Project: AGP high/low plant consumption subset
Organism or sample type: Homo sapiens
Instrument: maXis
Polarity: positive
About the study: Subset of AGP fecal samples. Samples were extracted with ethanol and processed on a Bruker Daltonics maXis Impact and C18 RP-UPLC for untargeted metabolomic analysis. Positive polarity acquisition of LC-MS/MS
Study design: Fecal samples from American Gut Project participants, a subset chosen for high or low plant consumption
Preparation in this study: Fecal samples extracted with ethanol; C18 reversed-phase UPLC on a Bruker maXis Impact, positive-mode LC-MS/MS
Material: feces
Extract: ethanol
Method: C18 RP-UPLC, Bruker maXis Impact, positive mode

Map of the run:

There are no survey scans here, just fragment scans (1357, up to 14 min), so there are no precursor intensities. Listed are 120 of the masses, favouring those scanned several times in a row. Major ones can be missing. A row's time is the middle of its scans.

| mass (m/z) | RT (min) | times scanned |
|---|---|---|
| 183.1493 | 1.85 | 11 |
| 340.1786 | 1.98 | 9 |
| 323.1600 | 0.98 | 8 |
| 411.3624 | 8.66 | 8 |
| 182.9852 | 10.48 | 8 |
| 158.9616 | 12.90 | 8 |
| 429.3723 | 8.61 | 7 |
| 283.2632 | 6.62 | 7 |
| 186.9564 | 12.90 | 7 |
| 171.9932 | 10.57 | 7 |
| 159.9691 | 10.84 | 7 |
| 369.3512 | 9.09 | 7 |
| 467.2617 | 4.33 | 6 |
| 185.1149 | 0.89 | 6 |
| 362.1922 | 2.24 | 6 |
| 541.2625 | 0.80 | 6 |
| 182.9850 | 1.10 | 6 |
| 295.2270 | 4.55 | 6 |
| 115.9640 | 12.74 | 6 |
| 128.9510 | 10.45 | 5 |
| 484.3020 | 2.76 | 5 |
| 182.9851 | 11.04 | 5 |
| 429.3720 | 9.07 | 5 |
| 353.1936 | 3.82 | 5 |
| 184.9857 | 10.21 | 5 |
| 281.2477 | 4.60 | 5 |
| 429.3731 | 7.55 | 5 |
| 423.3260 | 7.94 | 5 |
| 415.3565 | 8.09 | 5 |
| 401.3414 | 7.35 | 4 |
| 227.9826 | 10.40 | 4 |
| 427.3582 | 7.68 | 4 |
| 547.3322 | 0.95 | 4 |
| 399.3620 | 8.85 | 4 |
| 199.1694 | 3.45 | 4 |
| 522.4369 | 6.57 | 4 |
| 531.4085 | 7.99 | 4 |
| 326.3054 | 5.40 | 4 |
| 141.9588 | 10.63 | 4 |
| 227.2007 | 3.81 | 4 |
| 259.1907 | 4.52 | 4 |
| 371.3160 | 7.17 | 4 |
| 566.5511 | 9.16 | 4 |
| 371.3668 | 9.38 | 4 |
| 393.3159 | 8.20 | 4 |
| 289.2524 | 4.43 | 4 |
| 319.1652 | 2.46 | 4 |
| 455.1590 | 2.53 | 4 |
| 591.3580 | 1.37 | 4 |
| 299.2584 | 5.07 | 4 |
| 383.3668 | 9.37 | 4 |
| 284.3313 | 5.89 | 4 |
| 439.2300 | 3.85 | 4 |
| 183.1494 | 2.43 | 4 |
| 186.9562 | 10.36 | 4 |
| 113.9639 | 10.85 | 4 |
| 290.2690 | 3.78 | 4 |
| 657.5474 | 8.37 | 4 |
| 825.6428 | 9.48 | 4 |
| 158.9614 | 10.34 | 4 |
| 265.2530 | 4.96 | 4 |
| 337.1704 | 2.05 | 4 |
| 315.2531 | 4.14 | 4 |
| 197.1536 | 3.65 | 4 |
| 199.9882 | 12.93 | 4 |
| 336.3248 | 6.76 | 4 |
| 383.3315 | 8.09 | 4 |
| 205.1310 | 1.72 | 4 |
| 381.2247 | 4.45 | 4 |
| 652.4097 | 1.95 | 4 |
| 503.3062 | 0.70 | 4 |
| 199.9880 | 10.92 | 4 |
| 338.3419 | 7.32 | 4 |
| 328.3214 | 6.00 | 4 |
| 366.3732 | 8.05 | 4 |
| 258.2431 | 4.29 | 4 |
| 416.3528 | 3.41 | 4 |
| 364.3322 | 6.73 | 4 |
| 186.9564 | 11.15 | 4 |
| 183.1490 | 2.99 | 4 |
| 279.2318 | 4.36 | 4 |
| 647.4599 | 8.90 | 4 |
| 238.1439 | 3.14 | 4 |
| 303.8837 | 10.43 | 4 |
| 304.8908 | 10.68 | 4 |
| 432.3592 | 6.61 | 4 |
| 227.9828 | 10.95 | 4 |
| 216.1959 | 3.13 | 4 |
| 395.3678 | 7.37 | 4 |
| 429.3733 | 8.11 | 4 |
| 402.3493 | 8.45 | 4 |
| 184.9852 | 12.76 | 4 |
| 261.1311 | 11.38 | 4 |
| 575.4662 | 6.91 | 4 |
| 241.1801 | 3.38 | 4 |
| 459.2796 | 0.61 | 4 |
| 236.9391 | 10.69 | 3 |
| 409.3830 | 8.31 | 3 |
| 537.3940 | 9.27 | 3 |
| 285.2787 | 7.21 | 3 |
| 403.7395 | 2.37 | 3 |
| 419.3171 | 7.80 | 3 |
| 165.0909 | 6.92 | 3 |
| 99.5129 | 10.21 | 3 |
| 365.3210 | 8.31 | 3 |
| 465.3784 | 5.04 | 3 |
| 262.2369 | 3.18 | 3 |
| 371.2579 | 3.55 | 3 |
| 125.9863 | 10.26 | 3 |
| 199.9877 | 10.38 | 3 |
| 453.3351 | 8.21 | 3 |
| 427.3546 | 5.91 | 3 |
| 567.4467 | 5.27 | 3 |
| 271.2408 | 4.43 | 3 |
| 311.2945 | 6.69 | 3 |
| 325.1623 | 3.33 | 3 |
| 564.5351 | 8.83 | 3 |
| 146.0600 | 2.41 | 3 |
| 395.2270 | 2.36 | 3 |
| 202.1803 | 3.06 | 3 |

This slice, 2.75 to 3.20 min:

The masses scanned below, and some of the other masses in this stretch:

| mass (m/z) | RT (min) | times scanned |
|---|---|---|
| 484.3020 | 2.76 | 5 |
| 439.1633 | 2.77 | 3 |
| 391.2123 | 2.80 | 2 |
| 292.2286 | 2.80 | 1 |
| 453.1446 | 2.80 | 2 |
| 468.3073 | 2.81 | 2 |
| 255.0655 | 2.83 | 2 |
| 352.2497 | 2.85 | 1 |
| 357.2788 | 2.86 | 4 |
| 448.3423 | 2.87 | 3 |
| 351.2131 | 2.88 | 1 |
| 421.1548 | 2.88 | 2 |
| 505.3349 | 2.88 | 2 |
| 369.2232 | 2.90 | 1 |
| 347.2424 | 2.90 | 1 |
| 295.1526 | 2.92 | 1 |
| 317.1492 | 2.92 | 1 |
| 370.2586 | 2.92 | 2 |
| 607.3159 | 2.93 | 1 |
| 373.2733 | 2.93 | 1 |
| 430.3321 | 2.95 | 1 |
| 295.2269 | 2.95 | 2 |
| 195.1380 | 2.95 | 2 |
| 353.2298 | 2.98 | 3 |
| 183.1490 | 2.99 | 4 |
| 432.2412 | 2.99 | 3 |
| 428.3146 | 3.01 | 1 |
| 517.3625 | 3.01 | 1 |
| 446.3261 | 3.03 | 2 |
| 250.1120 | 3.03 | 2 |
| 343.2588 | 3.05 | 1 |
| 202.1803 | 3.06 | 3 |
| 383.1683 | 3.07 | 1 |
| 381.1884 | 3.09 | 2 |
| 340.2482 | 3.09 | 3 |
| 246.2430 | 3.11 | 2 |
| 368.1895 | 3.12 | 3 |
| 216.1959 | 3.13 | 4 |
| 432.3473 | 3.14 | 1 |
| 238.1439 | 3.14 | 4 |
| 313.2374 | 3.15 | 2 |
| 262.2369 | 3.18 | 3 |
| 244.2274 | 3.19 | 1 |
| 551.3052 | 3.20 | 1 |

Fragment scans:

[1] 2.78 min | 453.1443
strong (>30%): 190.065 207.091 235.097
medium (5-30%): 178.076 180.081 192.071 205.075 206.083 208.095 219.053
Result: Ion formula probably C22H22ClN6O3+. Estimated probability 0.77.
Fragment ions: 180.081: C13H10N+ | 190.065: C14H8N+ | 205.075: C8H14ClN2O2+ | 207.091: C14H11N2+ | 219.053: C8H12ClN2O3+ | 235.097: C14H11N4+

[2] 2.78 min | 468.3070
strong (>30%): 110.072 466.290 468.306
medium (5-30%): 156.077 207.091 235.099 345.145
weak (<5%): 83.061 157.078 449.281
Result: Ion formula probably C24H42N3O6+. Estimated probability 0.53. Likely class: Carboxylic acids and derivatives.
Fragment ions: 83.061: C4H7N2+ | 110.072: C5H8N3+ | 156.077: C6H10N3O2+ | 207.091: C14H11N2+ | 235.099: C16H13NO+• | 468.306: C24H42N3O6+ precursor
Possible structures for C24H41N3O6 [M+H]+ (probability): CCCCCCCCC1OOC(CCCCCCCC(=O)NC(Cc2cnc[nH]2)C(=O)O)O1 (in silico), p=11% | none of these, p=89%

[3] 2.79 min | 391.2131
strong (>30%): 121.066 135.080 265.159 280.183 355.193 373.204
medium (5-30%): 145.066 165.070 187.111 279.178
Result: Mass differences fit H2O to 373.204, 2 H2O to 355.193.

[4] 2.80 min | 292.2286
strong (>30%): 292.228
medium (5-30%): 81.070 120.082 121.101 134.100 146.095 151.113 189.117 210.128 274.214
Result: By mass alone: 121.101 C9H13+, 81.070 C6H9+.

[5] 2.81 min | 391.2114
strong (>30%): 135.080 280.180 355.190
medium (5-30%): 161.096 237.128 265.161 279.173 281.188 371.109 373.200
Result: Mass differences fit H2O to 373.200, 2 H2O to 355.190.

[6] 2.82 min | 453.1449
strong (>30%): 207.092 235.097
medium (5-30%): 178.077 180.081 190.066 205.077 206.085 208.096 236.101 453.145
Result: Ion formula C22H22ClN6O3+; adduct and structure open. Estimated probability 0.93.
Fragment ions: 178.077: C14H10+• | 180.081: C13H10N+ | 190.066: C14H8N+ | 207.092: C14H11N2+ | 235.097: C14H11N4+ | 453.145: C22H22ClN6O3+ precursor

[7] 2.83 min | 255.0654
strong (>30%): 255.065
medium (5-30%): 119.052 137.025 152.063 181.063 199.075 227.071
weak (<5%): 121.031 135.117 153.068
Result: Ion C15H11O4+, likely [M+H]+ of C15H10O4; structure open.

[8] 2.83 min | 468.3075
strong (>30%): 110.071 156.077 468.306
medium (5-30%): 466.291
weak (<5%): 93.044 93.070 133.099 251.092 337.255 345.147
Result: Ion formula probably C24H42N3O6+. Estimated probability 0.57.
Fragment ions: 93.044: C5H5N2+ | 93.070: C7H9+ | 110.071: C5H8N3+ | 156.077: C6H10N3O2+ | 251.092: C13H15O5+ | 468.306: C24H42N3O6+ precursor
Possible structures for C24H41N3O6 [M+H]+ (probability): CCCCCCCCC1OOC(CCCCCCCC(=O)NC(Cc2cnc[nH]2)C(=O)O)O1 (in silico), p=10% | none of these, p=90%

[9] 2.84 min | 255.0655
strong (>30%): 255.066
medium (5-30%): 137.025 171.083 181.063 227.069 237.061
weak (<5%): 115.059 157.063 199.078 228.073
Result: Ion formula probably C15H11O4+.

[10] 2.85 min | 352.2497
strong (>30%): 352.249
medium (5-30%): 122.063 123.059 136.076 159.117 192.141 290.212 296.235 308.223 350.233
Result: By mass alone: 159.117 C12H15+, 136.076 C8H10NO+. Possible markers: 136.076 (tyrosine immonium). Ranked ion formulas (unconfirmed): C20H34NO4+, score 0.18.

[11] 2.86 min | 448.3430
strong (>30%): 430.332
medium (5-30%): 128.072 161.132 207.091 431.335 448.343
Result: Ion formula C27H46NO4+; adduct and structure open. Estimated probability 1.00. Likely class: Steroids and steroid derivatives.
Fragment ions: 128.072: C6H10NO2+ | 161.132: C12H17+ | 430.332: C27H44NO3+ (H2O lost) | 448.343: C27H46NO4+ precursor

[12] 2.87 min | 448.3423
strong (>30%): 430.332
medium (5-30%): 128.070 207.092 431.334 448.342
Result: Ion formula C27H46NO4+; adduct and structure open. Estimated probability 1.00. Likely class: Steroids and steroid derivatives.
Fragment ions: 128.070: C6H10NO2+ | 430.332: C27H44NO3+ (H2O lost) | 448.342: C27H46NO4+ precursor

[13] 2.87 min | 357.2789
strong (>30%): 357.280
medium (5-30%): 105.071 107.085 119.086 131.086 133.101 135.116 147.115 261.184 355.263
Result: Ion formula C24H37O2+; adduct and structure open.

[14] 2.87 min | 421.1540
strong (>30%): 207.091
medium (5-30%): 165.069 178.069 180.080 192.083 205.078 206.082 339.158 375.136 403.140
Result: [M+H]+ of C22H21ClN6O; best candidate, uncertain: Losartan Carboxaldehyde, CCCCc1nc(Cl)c(C=O)n1Cc1ccc(-c2ccccc2-c2nn[nH]n2)cc1. Estimated probability 0.56.
Fragment ions: 205.078: C13H14Cl+ | 207.091: C14H11N2+
Possible structures for C22H21ClN6O [M+H]+ (probability): Losartan Carboxaldehyde, CCCCc1nc(Cl)c(C=O)n1Cc1ccc(-c2ccccc2-c2nn[nH]n2)cc1, p=56% | none of these, p=44%

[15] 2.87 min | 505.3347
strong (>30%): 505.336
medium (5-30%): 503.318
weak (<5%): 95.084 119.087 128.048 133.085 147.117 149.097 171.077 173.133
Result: By mass alone: 173.133 C13H17+, 171.077 C7H11N2O3+, 149.097 C10H13O+, 147.117 C11H15+.

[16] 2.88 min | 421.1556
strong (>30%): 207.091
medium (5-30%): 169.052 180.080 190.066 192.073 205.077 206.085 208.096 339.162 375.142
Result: [M+H]+ of C22H21ClN6O; best candidate, uncertain: Losartan Carboxaldehyde, CCCCc1nc(Cl)c(C=O)n1Cc1ccc(-c2ccccc2-c2nn[nH]n2)cc1. Estimated probability 0.56.
Fragment ions: 169.052: C8H10ClN2+ | 180.080: C13H10N+ | 190.066: C14H8N+ | 205.077: C13H14Cl+ | 207.091: C14H11N2+ | 339.162: C22H19N4+ (H3ClN2O lost)
Possible structures for C22H21ClN6O [M+H]+ (probability): Losartan Carboxaldehyde, CCCCc1nc(Cl)c(C=O)n1Cc1ccc(-c2ccccc2-c2nn[nH]n2)cc1, p=56% | none of these, p=44%

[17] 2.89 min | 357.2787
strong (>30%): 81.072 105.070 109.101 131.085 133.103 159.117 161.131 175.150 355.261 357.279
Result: Ion formula C24H37O2+; adduct and structure open.

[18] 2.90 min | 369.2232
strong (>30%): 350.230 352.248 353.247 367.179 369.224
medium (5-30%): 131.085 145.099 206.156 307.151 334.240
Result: Ion formula probably C18H34NaO6+. Another ion of the same compound would help confirm this. Some main peaks are unassigned, so the spectrum may be mixed.

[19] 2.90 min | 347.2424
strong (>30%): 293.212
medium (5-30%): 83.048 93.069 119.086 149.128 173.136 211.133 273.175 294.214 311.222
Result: Ion C18H35O6+, likely [M+H]+ of C18H34O6; structure open. Estimated probability 0.84. Likely class: Fatty Acyls.
Fragment ions: 93.069: C7H9+ | 119.086: C9H11+ | 293.212: C18H29O3+ (3 H2O lost) | 311.222: C18H31O4+ (2 H2O lost)
Possible structures for C18H34O6 [M+H]+ (probability): Phloionic acid, O=C(O)CCCCCCCC(O)C(O)CCCCCCCC(=O)O, p=39% | CCCCCC(O)C(O)C1OC1C(O)CCCCCCCC(=O)O, p=5% | none of these, p=56%

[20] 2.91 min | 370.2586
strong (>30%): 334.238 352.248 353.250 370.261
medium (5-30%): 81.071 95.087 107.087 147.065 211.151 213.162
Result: Ion formula C20H36NO5+; adduct and structure open.

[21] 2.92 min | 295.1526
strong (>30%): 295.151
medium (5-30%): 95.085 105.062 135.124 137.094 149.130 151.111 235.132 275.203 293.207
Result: Ion formula probably C14H24NaO5+. This scan alone may not settle the call.

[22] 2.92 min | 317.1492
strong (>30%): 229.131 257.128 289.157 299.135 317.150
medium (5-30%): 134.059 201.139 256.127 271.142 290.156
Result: Ion C17H21N2O4+, likely [M+H]+ of C17H20N2O4; structure open.

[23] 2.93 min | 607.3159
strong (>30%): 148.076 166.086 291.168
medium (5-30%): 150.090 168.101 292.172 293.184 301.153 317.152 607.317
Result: Ion formula probably C33H43N4O7+. Estimated probability 0.88.
Fragment ions: 148.076: C9H10NO+ | 150.090: C7H10N4+• | 166.086: C9H12NO2+ | 168.101: C7H12N4O+• | 301.153: C14H23NO6+• | 317.152: C20H19N3O+• | 607.317: C33H43N4O7+ precursor

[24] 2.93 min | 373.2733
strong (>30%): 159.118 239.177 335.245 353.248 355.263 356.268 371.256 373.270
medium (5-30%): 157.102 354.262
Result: Ion formula C24H37O3+; adduct and structure open.

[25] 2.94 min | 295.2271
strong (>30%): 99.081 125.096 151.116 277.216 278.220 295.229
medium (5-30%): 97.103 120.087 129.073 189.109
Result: Mass differences fit H2O to 277.216. By mass alone: 125.096 C8H13O+, 99.081 C6H11O+.

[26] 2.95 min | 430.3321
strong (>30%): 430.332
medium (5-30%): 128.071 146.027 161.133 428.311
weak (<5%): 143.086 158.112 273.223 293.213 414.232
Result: Ion formula C27H44NO3+; adduct and structure open.

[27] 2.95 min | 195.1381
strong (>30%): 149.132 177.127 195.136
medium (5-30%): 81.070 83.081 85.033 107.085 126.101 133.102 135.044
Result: Mass differences fit H2O to 177.127. By mass alone: 107.085 C8H11+, 81.070 C6H9+.

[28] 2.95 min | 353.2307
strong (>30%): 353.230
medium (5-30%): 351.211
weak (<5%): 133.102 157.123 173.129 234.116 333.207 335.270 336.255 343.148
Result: Ion formula probably C20H33O5+. This spectrum alone may not be enough to confirm it.

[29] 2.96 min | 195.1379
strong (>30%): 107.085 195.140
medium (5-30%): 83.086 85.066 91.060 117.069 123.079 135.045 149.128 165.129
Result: Ion formula C12H19O2+; adduct and structure open.

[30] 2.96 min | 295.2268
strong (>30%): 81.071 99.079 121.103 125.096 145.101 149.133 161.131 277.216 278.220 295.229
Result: Ion formula C18H31O3+; adduct and structure open.

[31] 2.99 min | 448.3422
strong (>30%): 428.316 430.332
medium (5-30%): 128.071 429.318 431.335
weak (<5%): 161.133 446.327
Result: Ion formula C27H46NO4+; adduct and structure open. Estimated probability 1.00.
Fragment ions: 128.071: C6H10NO2+ | 161.133: C12H17+ | 430.332: C27H44NO3+ (H2O lost)

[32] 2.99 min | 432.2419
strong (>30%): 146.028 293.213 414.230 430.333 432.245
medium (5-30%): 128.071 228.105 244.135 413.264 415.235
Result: By mass alone: 128.071 C6H10NO2+.

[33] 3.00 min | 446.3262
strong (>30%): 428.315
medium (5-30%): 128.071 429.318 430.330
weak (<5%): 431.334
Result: Ion formula C27H44NO4+; adduct and structure open. Estimated probability 1.00.
Fragment ions: 128.071: C6H10NO2+ | 428.315: C27H42NO3+ (H2O lost)

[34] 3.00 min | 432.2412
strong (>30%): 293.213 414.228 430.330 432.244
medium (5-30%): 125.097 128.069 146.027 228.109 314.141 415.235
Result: By mass alone: 125.097 C8H13O+.

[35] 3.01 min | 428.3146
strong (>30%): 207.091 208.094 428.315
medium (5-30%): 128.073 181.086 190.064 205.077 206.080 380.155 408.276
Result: Ion formula probably C27H42NO3+. This scan alone may not settle the call.

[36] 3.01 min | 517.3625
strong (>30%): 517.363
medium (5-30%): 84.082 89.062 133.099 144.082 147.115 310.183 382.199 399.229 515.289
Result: Ion formula probably C30H49N2O5+.

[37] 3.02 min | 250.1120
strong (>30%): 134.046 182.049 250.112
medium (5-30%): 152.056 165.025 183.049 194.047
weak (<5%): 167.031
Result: [M+H]+ of C11H15N5S; best candidate, uncertain: N-(3-methylbut-2-enyl)-2-methylsulfanyl-7H-purin-6-amine, CSc1nc(NCC=C(C)C)c2[nH]cnc2n1. This scan alone may not settle the call. Estimated probability 0.53.
Fragment ions: 134.046: C5H4N5+ (C6H12S lost) | 182.049: C6H8N5S+ (C5H8 lost) | 250.112: C11H16N5S+ precursor
Possible structures for C11H15N5S [M+H]+ (probability): N-(3-methylbut-2-enyl)-2-methylsulfanyl-7H-purin-6-amine, CSc1nc(NCC=C(C)C)c2[nH]cnc2n1, p=53% | none of these, p=47%

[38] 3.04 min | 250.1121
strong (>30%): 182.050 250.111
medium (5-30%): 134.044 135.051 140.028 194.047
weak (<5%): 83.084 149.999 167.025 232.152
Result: Ion C11H16N5S+, likely [M+H]+ of C11H15N5S; structure open. Estimated probability 0.91. Likely class: Imidazopyrimidines. This scan alone may not settle the call.
Fragment ions: 140.028: C5H6N3S+ (C6H10N2 lost) | 182.050: C6H8N5S+ (C5H8 lost) | 250.111: C11H16N5S+ precursor
Possible structures for C11H15N5S [M+H]+ (probability): N-(3-methylbut-2-enyl)-2-methylsulfanyl-7H-purin-6-amine, CSc1nc(NCC=C(C)C)c2[nH]cnc2n1, p=31% | none of these, p=69%

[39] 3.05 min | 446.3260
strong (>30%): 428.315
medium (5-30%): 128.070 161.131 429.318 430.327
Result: Ion formula C27H44NO4+; adduct and structure open. Estimated probability 1.00. Likely class: Steroids and steroid derivatives.
Fragment ions: 128.070: C6H10NO2+ | 428.315: C27H42NO3+ (H2O lost)

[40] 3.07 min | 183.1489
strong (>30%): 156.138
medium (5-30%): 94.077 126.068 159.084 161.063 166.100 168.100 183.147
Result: Ion formula probably C10H19N2O+. Estimated probability 0.56.
Fragment ions: 156.138: C9H18NO+ (HCN lost)

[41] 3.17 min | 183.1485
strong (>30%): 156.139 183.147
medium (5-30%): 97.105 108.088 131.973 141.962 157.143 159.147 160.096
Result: Mass differences fit HCN to 156.139. By mass alone: 156.139 C9H18NO+.

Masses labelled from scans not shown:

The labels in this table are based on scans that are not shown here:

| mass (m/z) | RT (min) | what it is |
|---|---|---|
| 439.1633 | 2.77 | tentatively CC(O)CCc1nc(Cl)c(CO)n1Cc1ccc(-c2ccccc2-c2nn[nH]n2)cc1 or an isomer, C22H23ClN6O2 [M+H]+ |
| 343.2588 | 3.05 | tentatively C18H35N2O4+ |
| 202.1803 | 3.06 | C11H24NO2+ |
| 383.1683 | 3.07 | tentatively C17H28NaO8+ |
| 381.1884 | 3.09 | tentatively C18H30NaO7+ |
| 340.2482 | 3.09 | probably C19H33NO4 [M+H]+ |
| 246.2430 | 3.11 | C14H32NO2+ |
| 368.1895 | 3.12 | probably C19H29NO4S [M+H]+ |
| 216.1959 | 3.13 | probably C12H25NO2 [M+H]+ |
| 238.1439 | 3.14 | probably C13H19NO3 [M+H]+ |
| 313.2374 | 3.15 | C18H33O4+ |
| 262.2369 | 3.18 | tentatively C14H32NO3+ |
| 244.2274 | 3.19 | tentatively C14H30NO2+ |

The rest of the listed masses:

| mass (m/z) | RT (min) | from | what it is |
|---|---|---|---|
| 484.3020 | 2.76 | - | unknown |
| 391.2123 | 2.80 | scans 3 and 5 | unknown |
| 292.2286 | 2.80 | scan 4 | unknown |
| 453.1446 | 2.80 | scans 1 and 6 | tentatively C22H22ClN6O3+ |
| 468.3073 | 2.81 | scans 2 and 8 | tentatively C24H42N3O6+ |
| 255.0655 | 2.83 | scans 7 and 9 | probably C15H10O4 [M+H]+ |
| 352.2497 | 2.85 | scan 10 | unknown |
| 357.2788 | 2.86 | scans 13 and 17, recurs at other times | probably C24H37O2+ (perhaps background, or a peak's tail) |
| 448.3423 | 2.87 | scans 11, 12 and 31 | C27H46NO4+ |
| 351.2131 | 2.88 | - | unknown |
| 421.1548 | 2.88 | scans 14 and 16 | tentatively Losartan Carboxaldehyde, C22H21ClN6O [M+H]+ |
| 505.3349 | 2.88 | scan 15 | unknown |
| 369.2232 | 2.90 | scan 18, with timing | probably [M+Na]+ of the molecule that gives 347.2424 (C18H34O6) |
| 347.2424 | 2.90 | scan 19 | probably C18H34O6 [M+H]+ |
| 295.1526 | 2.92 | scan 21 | tentatively C14H24NaO5+ |
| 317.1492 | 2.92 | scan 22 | probably C17H20N2O4 [M+H]+ |
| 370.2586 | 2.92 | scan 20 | probably C20H36NO5+ |
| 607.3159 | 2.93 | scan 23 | tentatively C33H43N4O7+ |
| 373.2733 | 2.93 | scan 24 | probably C24H37O3+ |
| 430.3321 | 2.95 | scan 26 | probably C27H44NO3+ |
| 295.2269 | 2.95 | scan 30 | probably C18H31O3+ |
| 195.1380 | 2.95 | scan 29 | probably C12H19O2+ |
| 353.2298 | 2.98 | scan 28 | tentatively C20H33O5+ |
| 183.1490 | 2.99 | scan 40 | tentatively C10H19N2O+ |
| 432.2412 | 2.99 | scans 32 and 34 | unknown |
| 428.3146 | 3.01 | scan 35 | tentatively C27H42NO3+ |
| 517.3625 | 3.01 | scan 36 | tentatively C30H49N2O5+ |
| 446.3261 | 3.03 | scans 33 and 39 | C27H44NO4+ |
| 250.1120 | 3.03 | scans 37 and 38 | tentatively N-(3-methylbut-2-enyl)-2-methylsulfanyl-7H-purin-6-amine, C11H15N5S [M+H]+ |
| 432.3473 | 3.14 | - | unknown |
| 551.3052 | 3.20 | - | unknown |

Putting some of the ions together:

- At 2.90 min, 2 masses probably come from one molecule, C18H34O6: 347.2424 [M+H]+ and 369.2232 [M+Na]+.